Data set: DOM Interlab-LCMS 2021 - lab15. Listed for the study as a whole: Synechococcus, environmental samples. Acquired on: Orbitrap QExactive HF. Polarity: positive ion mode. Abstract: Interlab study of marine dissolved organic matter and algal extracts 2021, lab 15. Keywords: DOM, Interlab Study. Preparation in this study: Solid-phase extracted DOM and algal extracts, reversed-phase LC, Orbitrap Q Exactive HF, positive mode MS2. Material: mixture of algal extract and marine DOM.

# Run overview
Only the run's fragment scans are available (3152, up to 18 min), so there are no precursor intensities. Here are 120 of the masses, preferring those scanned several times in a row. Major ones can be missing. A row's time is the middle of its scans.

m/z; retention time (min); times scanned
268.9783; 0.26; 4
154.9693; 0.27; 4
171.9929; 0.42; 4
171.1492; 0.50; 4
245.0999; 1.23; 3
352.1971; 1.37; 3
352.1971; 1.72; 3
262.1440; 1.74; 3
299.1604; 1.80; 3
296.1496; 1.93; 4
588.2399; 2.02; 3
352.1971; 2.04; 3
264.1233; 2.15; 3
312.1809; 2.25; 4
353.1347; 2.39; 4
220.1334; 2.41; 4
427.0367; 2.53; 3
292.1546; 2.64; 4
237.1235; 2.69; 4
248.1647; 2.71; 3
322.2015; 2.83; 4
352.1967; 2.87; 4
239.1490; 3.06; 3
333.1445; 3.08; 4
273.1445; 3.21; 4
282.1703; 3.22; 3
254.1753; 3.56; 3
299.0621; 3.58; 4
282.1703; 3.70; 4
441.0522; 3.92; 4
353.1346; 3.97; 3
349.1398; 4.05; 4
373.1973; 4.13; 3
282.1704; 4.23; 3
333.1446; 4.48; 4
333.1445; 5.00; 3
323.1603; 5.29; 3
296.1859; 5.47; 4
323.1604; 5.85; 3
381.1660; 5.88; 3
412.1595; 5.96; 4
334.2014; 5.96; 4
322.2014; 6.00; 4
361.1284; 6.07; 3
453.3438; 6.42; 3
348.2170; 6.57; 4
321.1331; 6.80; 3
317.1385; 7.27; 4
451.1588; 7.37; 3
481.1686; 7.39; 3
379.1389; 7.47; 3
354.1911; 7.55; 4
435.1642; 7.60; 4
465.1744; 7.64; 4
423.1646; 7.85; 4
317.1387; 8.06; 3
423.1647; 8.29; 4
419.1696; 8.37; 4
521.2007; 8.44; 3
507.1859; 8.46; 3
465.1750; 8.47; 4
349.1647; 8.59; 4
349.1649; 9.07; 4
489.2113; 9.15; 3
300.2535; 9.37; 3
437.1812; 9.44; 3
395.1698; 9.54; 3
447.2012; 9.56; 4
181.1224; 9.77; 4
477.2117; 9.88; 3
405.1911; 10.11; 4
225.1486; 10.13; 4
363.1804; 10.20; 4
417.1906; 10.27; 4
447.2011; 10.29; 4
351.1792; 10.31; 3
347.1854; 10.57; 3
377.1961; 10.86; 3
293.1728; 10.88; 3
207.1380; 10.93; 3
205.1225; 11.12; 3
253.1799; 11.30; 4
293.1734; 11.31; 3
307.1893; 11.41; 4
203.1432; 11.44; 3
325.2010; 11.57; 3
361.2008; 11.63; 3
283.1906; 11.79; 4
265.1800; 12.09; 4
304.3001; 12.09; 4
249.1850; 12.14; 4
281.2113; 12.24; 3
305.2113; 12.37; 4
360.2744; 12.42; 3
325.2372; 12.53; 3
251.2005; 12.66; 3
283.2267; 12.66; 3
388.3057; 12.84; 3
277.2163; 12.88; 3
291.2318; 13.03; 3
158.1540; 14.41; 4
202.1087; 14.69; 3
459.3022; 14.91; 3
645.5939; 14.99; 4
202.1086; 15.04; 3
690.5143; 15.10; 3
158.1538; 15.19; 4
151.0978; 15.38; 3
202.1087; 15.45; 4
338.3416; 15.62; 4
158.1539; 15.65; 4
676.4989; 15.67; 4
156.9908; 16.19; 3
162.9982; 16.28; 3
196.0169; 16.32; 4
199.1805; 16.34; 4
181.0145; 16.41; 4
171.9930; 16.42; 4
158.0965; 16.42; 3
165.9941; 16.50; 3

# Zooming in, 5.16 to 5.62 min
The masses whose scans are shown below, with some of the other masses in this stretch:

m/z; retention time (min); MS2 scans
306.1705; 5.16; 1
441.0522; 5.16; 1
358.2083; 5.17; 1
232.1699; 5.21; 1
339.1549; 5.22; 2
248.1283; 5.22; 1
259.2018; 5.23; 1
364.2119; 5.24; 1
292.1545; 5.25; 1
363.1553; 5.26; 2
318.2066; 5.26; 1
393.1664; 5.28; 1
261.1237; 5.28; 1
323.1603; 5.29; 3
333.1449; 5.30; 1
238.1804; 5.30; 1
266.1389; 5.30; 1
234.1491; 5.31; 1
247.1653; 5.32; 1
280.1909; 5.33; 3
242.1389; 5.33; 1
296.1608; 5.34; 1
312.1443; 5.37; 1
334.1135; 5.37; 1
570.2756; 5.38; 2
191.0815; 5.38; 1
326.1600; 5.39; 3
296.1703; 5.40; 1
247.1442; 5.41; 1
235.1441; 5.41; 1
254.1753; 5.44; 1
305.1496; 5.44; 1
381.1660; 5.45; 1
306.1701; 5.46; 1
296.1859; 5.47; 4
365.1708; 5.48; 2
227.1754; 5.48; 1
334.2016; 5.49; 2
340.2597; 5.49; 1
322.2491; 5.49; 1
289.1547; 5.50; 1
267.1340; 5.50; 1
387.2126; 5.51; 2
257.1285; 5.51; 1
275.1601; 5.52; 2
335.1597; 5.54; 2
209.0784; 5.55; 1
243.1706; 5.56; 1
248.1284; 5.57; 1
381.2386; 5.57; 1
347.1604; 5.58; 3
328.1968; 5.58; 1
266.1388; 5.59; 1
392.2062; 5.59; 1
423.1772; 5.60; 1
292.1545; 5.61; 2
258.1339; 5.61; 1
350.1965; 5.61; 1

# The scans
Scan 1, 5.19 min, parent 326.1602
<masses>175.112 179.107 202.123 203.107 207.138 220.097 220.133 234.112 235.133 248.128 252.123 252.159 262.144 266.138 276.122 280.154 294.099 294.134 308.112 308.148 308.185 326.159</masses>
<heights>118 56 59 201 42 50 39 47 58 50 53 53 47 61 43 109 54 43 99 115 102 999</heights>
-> C16H24NO6+; most likely C16H23NO6 as [M+H]+. No structure assigned. (p = 0.92).
Fragment ions: 326.159 = C16H24NO6+ (precursor); 294.134 = C15H20NO5+ (CH4O lost); 280.154 = C15H22NO4+ (CH2O2 lost); 266.138 = C14H20NO4+ (C2H4O2 lost); 262.144 = C15H20NO3+ (CH2O2 + H2O lost); 252.159 = C14H22NO3+ (C2H2O3 lost); 252.123 = C13H18NO4+ (C3H6O2 lost); 235.133 = C14H19O3+ (C2H5NO3 lost); 234.112 = C13H16NO3+ (C3H8O3 lost); 220.133 = C13H18NO2+; 220.097 = C12H14NO3+; 207.138 = C13H19O2+; 203.107 = C13H15O2+; 202.123 = C13H16NO+; 179.107 = C11H15O2+; 175.112 = C12H15O+

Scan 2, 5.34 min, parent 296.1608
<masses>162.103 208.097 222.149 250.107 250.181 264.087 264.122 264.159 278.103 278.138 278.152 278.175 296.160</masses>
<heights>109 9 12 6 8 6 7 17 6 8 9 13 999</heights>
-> Tentative composition C14H22N3O4+. Another ion of the same compound would help confirm this. (p = 0.73).
Fragment ions: 296.160 = C14H22N3O4+ (precursor); 250.107 = C13H16NO4+ (CH6N2 lost); 222.149 = C13H20NO2+ (CH2N2O2 lost); 208.097 = C11H14NO3+ (C3H8N2O lost); 162.103 = C9H12N3+

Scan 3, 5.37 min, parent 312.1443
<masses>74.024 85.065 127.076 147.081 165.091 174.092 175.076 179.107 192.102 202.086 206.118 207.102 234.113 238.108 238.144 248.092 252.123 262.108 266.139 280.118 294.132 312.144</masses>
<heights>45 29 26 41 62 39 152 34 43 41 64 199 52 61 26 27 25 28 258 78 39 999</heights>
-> C15H22NO6+; most likely C15H21NO6 as [M+H]+. No structure assigned. (p = 0.88).
Structure candidates for C15H21NO6 [M+H]+, most likely first: Domoic acid, CC(=CC=CC(C)C(=O)O)C1CNC(C(=O)O)C1CC(=O)O, p=21%; something else, p=79%
Fragment ions: 312.144 = C15H22NO6+ (precursor); 280.118 = C14H18NO5+ (CH4O lost); 266.139 = C14H20NO4+ (CH2O2 lost); 262.108 = C14H16NO4+; 252.123 = C13H18NO4+ (C2H4O2 lost); 248.092 = C13H14NO4+; 238.144 = C13H20NO3+ (C2H2O3 lost); 238.108 = C12H16NO4+ (C3H6O2 lost); 234.113 = C13H16NO3+ (C2H6O3 lost); 207.102 = C12H15O3+; 206.118 = C12H16NO2+; 202.086 = C12H12NO2+; 192.102 = C11H14NO2+; 179.107 = C11H15O2+; 175.076 = C11H11O2+; 174.092 = C11H12NO+; 165.091 = C10H13O2+; 147.081 = C10H11O+; 127.076 = C7H11O2+; 85.065 = C5H9O+; 74.024 = C2H4NO2+

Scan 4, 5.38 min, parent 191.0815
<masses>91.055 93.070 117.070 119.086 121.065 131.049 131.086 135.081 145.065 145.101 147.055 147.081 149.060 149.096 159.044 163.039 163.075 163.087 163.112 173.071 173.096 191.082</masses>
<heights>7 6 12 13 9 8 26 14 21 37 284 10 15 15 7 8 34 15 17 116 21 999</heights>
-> C10H11N2O2+; most likely C10H10N2O2 as [M+H]+. No structure assigned. (p = 0.89).
Structure candidates for C10H10N2O2 [M+H]+, most likely first: 3-(2-Hydroxyethyl)quinazolin-4(3H)-one, O=c1c2ccccc2ncn1CCO, p=10%; 2-[(1S)-1-hydroxyethyl]-1H-quinazolin-4-one, CC(O)c1nc(O)c2ccccc2n1, p=5%; something else, p=85%
Fragment ions: 191.082 = C10H11N2O2+ (precursor); 173.071 = C10H9N2O+ (H2O lost); 163.087 = C9H11N2O+ (CO lost); 147.055 = C8H7N2O+ (C2H4O lost); 135.081 = C9H11O+ (CN2O lost); 119.086 = C9H11+ (CN2O2 lost); 117.070 = C9H9+ (CH2N2O2 lost)

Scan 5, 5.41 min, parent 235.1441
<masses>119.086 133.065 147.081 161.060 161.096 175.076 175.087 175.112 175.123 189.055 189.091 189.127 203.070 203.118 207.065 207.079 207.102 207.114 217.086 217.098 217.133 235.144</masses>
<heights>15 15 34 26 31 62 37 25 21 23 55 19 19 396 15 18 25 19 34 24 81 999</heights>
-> Tentative composition C13H19N2O2+. (p = 0.84).
Fragment ions: 235.144 = C13H19N2O2+ (precursor); 217.133 = C13H17N2O+ (H2O lost); 207.114 = C11H15N2O2+ (C2H4 lost); 203.118 = C12H15N2O+ (CH4O lost); 189.091 = C12H13O2+ (CH6N2 lost); 175.123 = C11H15N2+ (C2H4O2 lost); 175.112 = C12H15O+ (CH4N2O lost); 175.087 = C10H11N2O+ (C3H8O lost); 175.076 = C11H11O2+ (C2H8N2 lost); 161.096 = C11H13O+ (C2H6N2O lost); 161.060 = C10H9O2+ (C3H10N2 lost); 147.081 = C10H11O+ (C3H8N2O lost)

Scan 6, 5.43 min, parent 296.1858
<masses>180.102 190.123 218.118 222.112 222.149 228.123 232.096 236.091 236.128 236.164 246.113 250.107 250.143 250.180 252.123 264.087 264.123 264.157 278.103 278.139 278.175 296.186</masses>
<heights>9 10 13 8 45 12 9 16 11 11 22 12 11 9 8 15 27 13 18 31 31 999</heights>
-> Tentative composition C16H26NO4+. This spectrum alone may not be enough to confirm it.

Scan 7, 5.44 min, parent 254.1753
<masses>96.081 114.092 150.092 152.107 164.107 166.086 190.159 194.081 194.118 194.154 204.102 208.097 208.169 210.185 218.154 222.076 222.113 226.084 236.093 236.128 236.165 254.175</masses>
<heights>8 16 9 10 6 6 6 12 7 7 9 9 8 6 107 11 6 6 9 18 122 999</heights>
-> C14H24NO3+; most likely C14H23NO3 as [M+H]+. No structure assigned. (p = 0.84).
Fragment ions: 254.175 = C14H24NO3+ (precursor); 236.165 = C14H22NO2+ (H2O lost); 218.154 = C14H20NO+ (2 H2O lost); 210.185 = C13H24NO+ (CO2 lost); 208.169 = C13H22NO+ (CH2O2 lost); 194.154 = C12H20NO+ (C2H4O2 lost); 194.118 = C11H16NO2+ (C3H8O lost); 190.159 = C13H20N+ (CH2O2 + H2O lost); 166.086 = C9H12NO2+ (C5H12O lost); 164.107 = C10H14NO+ (C4H10O2 lost); 152.107 = C9H14NO+; 150.092 = C9H12NO+; 114.092 = C6H12NO+; 96.081 = C6H10N+

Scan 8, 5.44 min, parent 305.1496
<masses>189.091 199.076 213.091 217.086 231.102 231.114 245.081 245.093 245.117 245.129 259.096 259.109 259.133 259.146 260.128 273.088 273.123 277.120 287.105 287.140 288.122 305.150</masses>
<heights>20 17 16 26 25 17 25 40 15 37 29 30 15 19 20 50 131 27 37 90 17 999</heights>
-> C16H21N2O4+; most likely C16H20N2O4 as [M+H]+. No structure assigned. (p = 0.85).
Structure candidates for C16H20N2O4 [M+H]+, most likely first: Tomaymycin, CC=C1CC2C(OC)Nc3cc(O)c(OC)cc3C(=O)N2C1, p=27%; something else, p=73%
Fragment ions: 305.150 = C16H21N2O4+ (precursor); 287.140 = C16H19N2O3+ (H2O lost); 273.123 = C15H17N2O3+ (CH4O lost); 260.128 = C15H18NO3+ (CH3NO lost); 259.146 = C15H19N2O2+ (CH2O2 lost); 259.109 = C14H15N2O3+ (C2H6O lost); 259.096 = C15H15O4+ (CH6N2 lost); 245.129 = C14H17N2O2+ (C2H4O2 lost); 245.117 = C15H17O3+ (CH4N2O lost); 245.093 = C13H13N2O3+ (C3H8O lost); 245.081 = C14H13O4+ (C2H8N2 lost); 231.114 = C13H15N2O2+ (C3H6O2 lost); 231.102 = C14H15O3+ (C2H6N2O lost); 217.086 = C13H13O3+ (C3H8N2O lost); 213.091 = C14H13O2+ (C2H8N2O2 lost); 199.076 = C13H11O2+; 189.091 = C12H13O2+

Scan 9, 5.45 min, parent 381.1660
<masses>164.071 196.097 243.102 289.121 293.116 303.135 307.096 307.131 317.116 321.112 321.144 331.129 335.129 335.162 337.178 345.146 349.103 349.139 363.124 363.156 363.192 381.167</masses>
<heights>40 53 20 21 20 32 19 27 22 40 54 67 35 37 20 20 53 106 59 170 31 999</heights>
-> Tentative composition C18H25N2O7+. A better scan would help confirm this.

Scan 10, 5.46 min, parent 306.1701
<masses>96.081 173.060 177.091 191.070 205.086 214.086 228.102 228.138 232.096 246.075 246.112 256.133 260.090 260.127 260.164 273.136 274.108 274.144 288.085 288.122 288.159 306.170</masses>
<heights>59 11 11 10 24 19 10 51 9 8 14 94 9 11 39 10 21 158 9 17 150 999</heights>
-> C17H24NO4+; most likely C17H23NO4 as [M+H]+. No structure assigned. (p = 0.90).
Structure candidates for C17H23NO4 [M+H]+, most likely first: COC1CC=C2CCN3CCCC4(O)COC(=O)C=C4C23C1, p=21%; COC1CC=C2CCN3CCCC4(CO)OC(=O)C=C4C23C1, p=6%; CCC1=CC2CC3(OC(=O)C=C13)C1CCC(C(OC)OC)N21, p=4%; COC(=O)CCC1CC2=CC(=O)OC23CC1N1CCCCC13 (in silico), p=3%; something else, p=66%
Fragment ions: 306.170 = C17H24NO4+ (precursor); 288.159 = C17H22NO3+ (H2O lost); 274.144 = C16H20NO3+ (CH4O lost); 260.164 = C16H22NO2+ (CH2O2 lost); 256.133 = C16H18NO2+; 228.138 = C15H18NO+ (C2H6O3 lost); 228.102 = C14H14NO2+; 205.086 = C12H13O3+; 191.070 = C11H11O3+; 177.091 = C11H13O2+; 173.060 = C11H9O2+; 96.081 = C6H10N+

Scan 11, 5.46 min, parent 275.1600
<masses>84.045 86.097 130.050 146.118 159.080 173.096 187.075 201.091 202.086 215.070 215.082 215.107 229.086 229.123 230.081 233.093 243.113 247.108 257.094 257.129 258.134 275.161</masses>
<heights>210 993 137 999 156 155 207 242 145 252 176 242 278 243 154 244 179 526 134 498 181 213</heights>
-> Tentative composition C12H23N2O5+.

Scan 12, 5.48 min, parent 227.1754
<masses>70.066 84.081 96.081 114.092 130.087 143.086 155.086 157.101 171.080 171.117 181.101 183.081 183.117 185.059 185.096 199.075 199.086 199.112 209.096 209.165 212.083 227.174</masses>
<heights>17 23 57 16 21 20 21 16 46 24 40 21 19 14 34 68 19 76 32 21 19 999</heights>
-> Tentative composition C12H23N2O2+.

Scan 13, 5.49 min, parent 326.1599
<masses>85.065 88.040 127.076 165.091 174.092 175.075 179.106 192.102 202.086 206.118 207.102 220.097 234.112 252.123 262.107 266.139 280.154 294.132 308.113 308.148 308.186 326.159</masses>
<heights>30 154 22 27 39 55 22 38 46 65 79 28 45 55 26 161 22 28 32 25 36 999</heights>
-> C16H24NO6+; most likely C16H23NO6 as [M+H]+. No structure assigned. (p = 0.83).
Fragment ions: 326.159 = C16H24NO6+ (precursor); 266.139 = C14H20NO4+ (C2H4O2 lost); 262.107 = C14H16NO4+; 252.123 = C13H18NO4+ (C3H6O2 lost); 234.112 = C13H16NO3+ (C3H8O3 lost); 220.097 = C12H14NO3+; 207.102 = C12H15O3+; 206.118 = C12H16NO2+; 192.102 = C11H14NO2+; 179.106 = C11H15O2+; 175.075 = C11H11O2+; 174.092 = C11H12NO+; 165.091 = C10H13O2+; 127.076 = C7H11O2+; 88.040 = C3H6NO2+; 85.065 = C5H9O+

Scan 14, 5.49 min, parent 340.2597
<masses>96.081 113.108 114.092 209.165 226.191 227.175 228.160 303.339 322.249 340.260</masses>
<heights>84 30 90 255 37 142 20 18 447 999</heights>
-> [M+H]+ of C18H33N3O3; best candidate, uncertain: O=C1CCCCCNC(=O)CCCCCNC(=O)CCCCCN1. (p = 0.61).
Structure candidates for C18H33N3O3 [M+H]+, most likely first: O=C1CCCCCNC(=O)CCCCCNC(=O)CCCCCN1, p=61%; something else, p=39%
Fragment ions: 340.260 = C18H34N3O3+ (precursor); 322.249 = C18H32N3O2+ (H2O lost); 228.160 = C12H22NO3+; 227.175 = C12H23N2O2+; 226.191 = C12H24N3O+; 209.165 = C12H21N2O+; 114.092 = C6H12NO+; 113.108 = C6H13N2+; 96.081 = C6H10N+

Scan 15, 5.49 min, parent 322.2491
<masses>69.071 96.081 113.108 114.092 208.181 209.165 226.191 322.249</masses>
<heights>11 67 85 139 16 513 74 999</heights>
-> Elutes with scan 14, and together they fit one molecule, C18H33N3O3, as [M+H]+ there and [M+H-H2O]+ here. The ion is then C18H32N3O2+.
Fragment ions: 322.249 = C18H32N3O2+ (precursor); 226.191 = C12H24N3O+ (C6H8O lost); 209.165 = C12H21N2O+; 114.092 = C6H12NO+; 113.108 = C6H13N2+; 96.081 = C6H10N+

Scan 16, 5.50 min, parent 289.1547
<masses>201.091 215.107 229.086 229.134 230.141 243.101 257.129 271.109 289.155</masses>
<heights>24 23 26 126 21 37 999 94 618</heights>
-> Composition C16H21N2O3+; not identified further. (p = 1.00).
Fragment ions: 289.155 = C16H21N2O3+ (precursor); 257.129 = C15H17N2O2+ (CH4O lost); 229.134 = C14H17N2O+ (C2H4O2 lost)

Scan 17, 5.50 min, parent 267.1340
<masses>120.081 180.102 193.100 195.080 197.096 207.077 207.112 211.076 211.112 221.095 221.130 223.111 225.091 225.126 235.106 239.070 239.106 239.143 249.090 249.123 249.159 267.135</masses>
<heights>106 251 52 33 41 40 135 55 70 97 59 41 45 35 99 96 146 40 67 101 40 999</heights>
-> C13H19N2O4+; most likely C13H18N2O4 as [M+H]+. No structure assigned.

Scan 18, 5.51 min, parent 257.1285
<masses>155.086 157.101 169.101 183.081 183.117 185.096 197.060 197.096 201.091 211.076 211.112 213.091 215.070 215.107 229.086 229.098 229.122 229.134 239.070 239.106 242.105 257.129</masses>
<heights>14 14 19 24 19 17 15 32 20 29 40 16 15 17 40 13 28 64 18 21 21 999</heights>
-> Tentative composition C15H17N2O2+. (p = 0.72).
Fragment ions: 257.129 = C15H17N2O2+ (precursor); 242.105 = C14H14N2O2+•; 229.134 = C14H17N2O+ (CO lost); 229.098 = C13H13N2O2+ (C2H4 lost); 215.107 = C14H15O2+ (CH2N2 lost); 213.091 = C14H13O2+ (CH4N2 lost); 211.076 = C14H11O2+ (CH6N2 lost); 201.091 = C13H13O2+ (C2H4N2 lost); 197.096 = C14H13O+ (CH4N2O lost); 197.060 = C13H9O2+ (C2H8N2 lost); 185.096 = C13H13O+ (C2H4N2O lost); 183.117 = C14H15+ (CH2N2O2 lost); 183.081 = C13H11O+ (C2H6N2O lost); 169.101 = C13H13+ (C2H4N2O2 lost); 157.101 = C12H13+; 155.086 = C12H11+

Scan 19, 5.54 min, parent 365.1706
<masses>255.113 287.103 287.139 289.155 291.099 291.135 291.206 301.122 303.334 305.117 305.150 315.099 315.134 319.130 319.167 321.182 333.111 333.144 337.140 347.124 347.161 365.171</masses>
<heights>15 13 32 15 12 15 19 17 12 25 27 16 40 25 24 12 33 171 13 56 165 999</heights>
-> Composition C18H25N2O6+; not identified further. A better scan would help confirm this. (p = 0.95).
Fragment ions: 365.171 = C18H25N2O6+ (precursor); 347.161 = C18H23N2O5+ (H2O lost); 337.140 = C16H21N2O6+ (C2H4 lost); 333.144 = C17H21N2O5+ (CH4O lost); 321.182 = C17H25N2O4+ (CO2 lost); 319.167 = C17H23N2O4+ (CH2O2 lost); 319.130 = C16H19N2O5+ (C2H6O lost); 305.150 = C16H21N2O4+ (C2H4O2 lost); 291.135 = C15H19N2O4+ (C3H6O2 lost); 291.099 = C14H15N2O5+ (C4H10O lost); 289.155 = C16H21N2O3+ (C2H4O3 lost); 287.139 = C16H19N2O3+ (C2H6O3 lost); 287.103 = C15H15N2O4+; 255.113 = C15H15N2O2+

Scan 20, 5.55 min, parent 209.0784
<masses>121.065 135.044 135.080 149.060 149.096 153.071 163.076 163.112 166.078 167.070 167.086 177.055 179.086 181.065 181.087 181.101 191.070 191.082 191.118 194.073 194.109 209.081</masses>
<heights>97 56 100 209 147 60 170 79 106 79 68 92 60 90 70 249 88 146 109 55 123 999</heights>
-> Not annotated.

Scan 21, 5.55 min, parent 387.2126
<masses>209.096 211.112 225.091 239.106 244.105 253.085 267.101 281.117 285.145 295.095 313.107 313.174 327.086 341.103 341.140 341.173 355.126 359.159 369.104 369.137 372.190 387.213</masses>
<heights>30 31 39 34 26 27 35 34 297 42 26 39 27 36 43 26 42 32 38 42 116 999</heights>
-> No annotation.

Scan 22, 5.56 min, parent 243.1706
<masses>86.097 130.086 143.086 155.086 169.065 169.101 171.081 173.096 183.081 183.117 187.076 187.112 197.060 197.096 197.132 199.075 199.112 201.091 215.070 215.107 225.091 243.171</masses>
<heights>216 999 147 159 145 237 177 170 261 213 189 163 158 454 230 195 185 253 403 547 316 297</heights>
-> Tentative composition C12H23N2O3+. A better scan would help confirm this.

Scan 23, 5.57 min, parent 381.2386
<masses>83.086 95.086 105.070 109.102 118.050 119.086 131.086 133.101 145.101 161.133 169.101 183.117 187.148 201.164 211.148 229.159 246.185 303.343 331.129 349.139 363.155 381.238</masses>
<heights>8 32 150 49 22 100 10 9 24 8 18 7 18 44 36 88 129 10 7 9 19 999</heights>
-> Ion C20H33N2O5+; neutral C20H32N2O5, RDBE 6; structure open.
Fragment ions: 381.238 = C20H33N2O5+ (precursor); 246.185 = C16H24NO+; 229.159 = C16H21O+; 201.164 = C15H21+; 187.148 = C14H19+; 183.117 = C14H15+; 169.101 = C13H13+; 161.133 = C12H17+; 145.101 = C11H13+; 133.101 = C10H13+; 131.086 = C10H11+; 119.086 = C9H11+; 118.050 = C4H8NO3+; 109.102 = C8H13+; 105.070 = C8H9+; 95.086 = C7H11+; 83.086 = C6H11+

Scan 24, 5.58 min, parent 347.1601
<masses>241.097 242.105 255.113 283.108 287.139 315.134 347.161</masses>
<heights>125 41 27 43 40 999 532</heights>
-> Composition C18H23N2O5+; not identified further. (p = 1.00).
Fragment ions: 347.161 = C18H23N2O5+ (precursor); 315.134 = C17H19N2O4+ (CH4O lost); 287.139 = C16H19N2O3+ (C2H4O2 lost); 283.108 = C16H15N2O3+; 241.097 = C14H13N2O2+

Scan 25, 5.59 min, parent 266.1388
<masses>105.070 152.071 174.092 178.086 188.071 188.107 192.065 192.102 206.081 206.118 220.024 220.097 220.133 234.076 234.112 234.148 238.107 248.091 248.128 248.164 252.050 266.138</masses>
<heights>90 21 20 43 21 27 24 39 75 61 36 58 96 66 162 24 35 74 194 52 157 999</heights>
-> Composition C14H20NO4+; not identified further. (p = 1.00).
Fragment ions: 266.138 = C14H20NO4+ (precursor); 248.128 = C14H18NO3+ (H2O lost); 238.107 = C12H16NO4+ (C2H4 lost); 234.112 = C13H16NO3+ (CH4O lost); 220.133 = C13H18NO2+ (CH2O2 lost); 220.097 = C12H14NO3+ (C2H6O lost); 206.118 = C12H16NO2+ (C2H4O2 lost); 206.081 = C11H12NO3+ (C3H8O lost); 192.102 = C11H14NO2+ (C3H6O2 lost); 192.065 = C10H10NO3+ (C4H10O lost); 188.107 = C12H14NO+ (C2H6O3 lost); 188.071 = C11H10NO2+; 178.086 = C10H12NO2+ (C4H8O2 lost); 174.092 = C11H12NO+ (C3H8O3 lost); 152.071 = C8H10NO2+; 105.070 = C8H9+

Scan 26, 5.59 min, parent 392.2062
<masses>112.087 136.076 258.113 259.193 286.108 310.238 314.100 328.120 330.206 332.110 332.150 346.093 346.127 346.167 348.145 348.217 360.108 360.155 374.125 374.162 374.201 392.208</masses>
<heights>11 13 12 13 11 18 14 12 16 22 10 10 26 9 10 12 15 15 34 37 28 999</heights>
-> Mass differences fit CO2 to 348.217. Fragments with one fitting formula: 136.076 C8H10NO+, 112.087 C5H10N3+.

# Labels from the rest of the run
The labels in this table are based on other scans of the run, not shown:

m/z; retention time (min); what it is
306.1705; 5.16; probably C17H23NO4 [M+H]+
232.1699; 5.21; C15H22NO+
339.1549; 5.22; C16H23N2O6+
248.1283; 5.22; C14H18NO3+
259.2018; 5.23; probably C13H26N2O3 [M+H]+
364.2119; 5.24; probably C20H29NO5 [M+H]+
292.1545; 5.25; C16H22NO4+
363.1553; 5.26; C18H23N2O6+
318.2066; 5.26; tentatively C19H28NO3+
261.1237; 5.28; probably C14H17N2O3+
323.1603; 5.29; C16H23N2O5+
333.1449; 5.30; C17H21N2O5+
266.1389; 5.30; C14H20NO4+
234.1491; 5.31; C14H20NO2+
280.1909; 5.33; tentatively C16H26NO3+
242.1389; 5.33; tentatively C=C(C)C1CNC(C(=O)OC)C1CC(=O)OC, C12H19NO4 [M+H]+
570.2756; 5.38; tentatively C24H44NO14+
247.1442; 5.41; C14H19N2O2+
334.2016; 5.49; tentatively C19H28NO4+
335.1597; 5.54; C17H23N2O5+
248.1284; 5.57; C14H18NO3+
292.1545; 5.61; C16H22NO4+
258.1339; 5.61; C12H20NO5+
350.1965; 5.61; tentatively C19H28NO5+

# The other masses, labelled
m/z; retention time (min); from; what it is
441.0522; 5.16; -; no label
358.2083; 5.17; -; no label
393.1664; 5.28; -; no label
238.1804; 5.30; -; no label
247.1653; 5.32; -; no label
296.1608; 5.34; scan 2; tentatively C14H22N3O4+
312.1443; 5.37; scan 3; probably C15H21NO6 [M+H]+
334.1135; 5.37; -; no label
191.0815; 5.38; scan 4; probably C10H10N2O2 [M+H]+
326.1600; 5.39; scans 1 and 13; probably C16H23NO6 [M+H]+
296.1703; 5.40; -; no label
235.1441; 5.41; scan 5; tentatively C13H19N2O2+
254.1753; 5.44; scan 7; probably C14H23NO3 [M+H]+
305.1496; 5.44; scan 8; probably C16H20N2O4 [M+H]+
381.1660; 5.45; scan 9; tentatively C18H25N2O7+
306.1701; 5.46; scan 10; probably C17H23NO4 [M+H]+
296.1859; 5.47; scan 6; tentatively C16H26NO4+
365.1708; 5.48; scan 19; probably C18H25N2O6+
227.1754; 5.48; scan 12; tentatively C12H23N2O2+
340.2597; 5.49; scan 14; tentatively O=C1CCCCCNC(=O)CCCCCNC(=O)CCCCCN1, C18H33N3O3 [M+H]+, usually a lab contaminant
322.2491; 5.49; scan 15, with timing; probably [M+H-H2O]+ of the molecule that gives 340.2597 (tentatively O=C1CCCCCNC(=O)CCCCCNC(=O)CCCCCN1), usually a lab contaminant
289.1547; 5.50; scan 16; C16H21N2O3+
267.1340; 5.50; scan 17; probably C13H18N2O4 [M+H]+
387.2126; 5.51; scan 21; no label
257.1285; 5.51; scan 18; tentatively C15H17N2O2+
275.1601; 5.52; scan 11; tentatively C12H23N2O5+
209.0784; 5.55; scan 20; no label
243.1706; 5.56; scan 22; tentatively C12H23N2O3+
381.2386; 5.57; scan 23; C20H33N2O5+
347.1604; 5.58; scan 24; C18H23N2O5+
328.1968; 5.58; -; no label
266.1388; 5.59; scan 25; C14H20NO4+
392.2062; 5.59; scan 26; no label
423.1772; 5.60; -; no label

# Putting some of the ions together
- At 5.49 min, 2 masses probably come from one molecule, tentatively O=C1CCCCCNC(=O)CCCCCNC(=O)CCCCCN1 (C18H33N3O3), usually a lab contaminant: 340.2597 [M+H]+ and 322.2491 [M+H-H2O]+.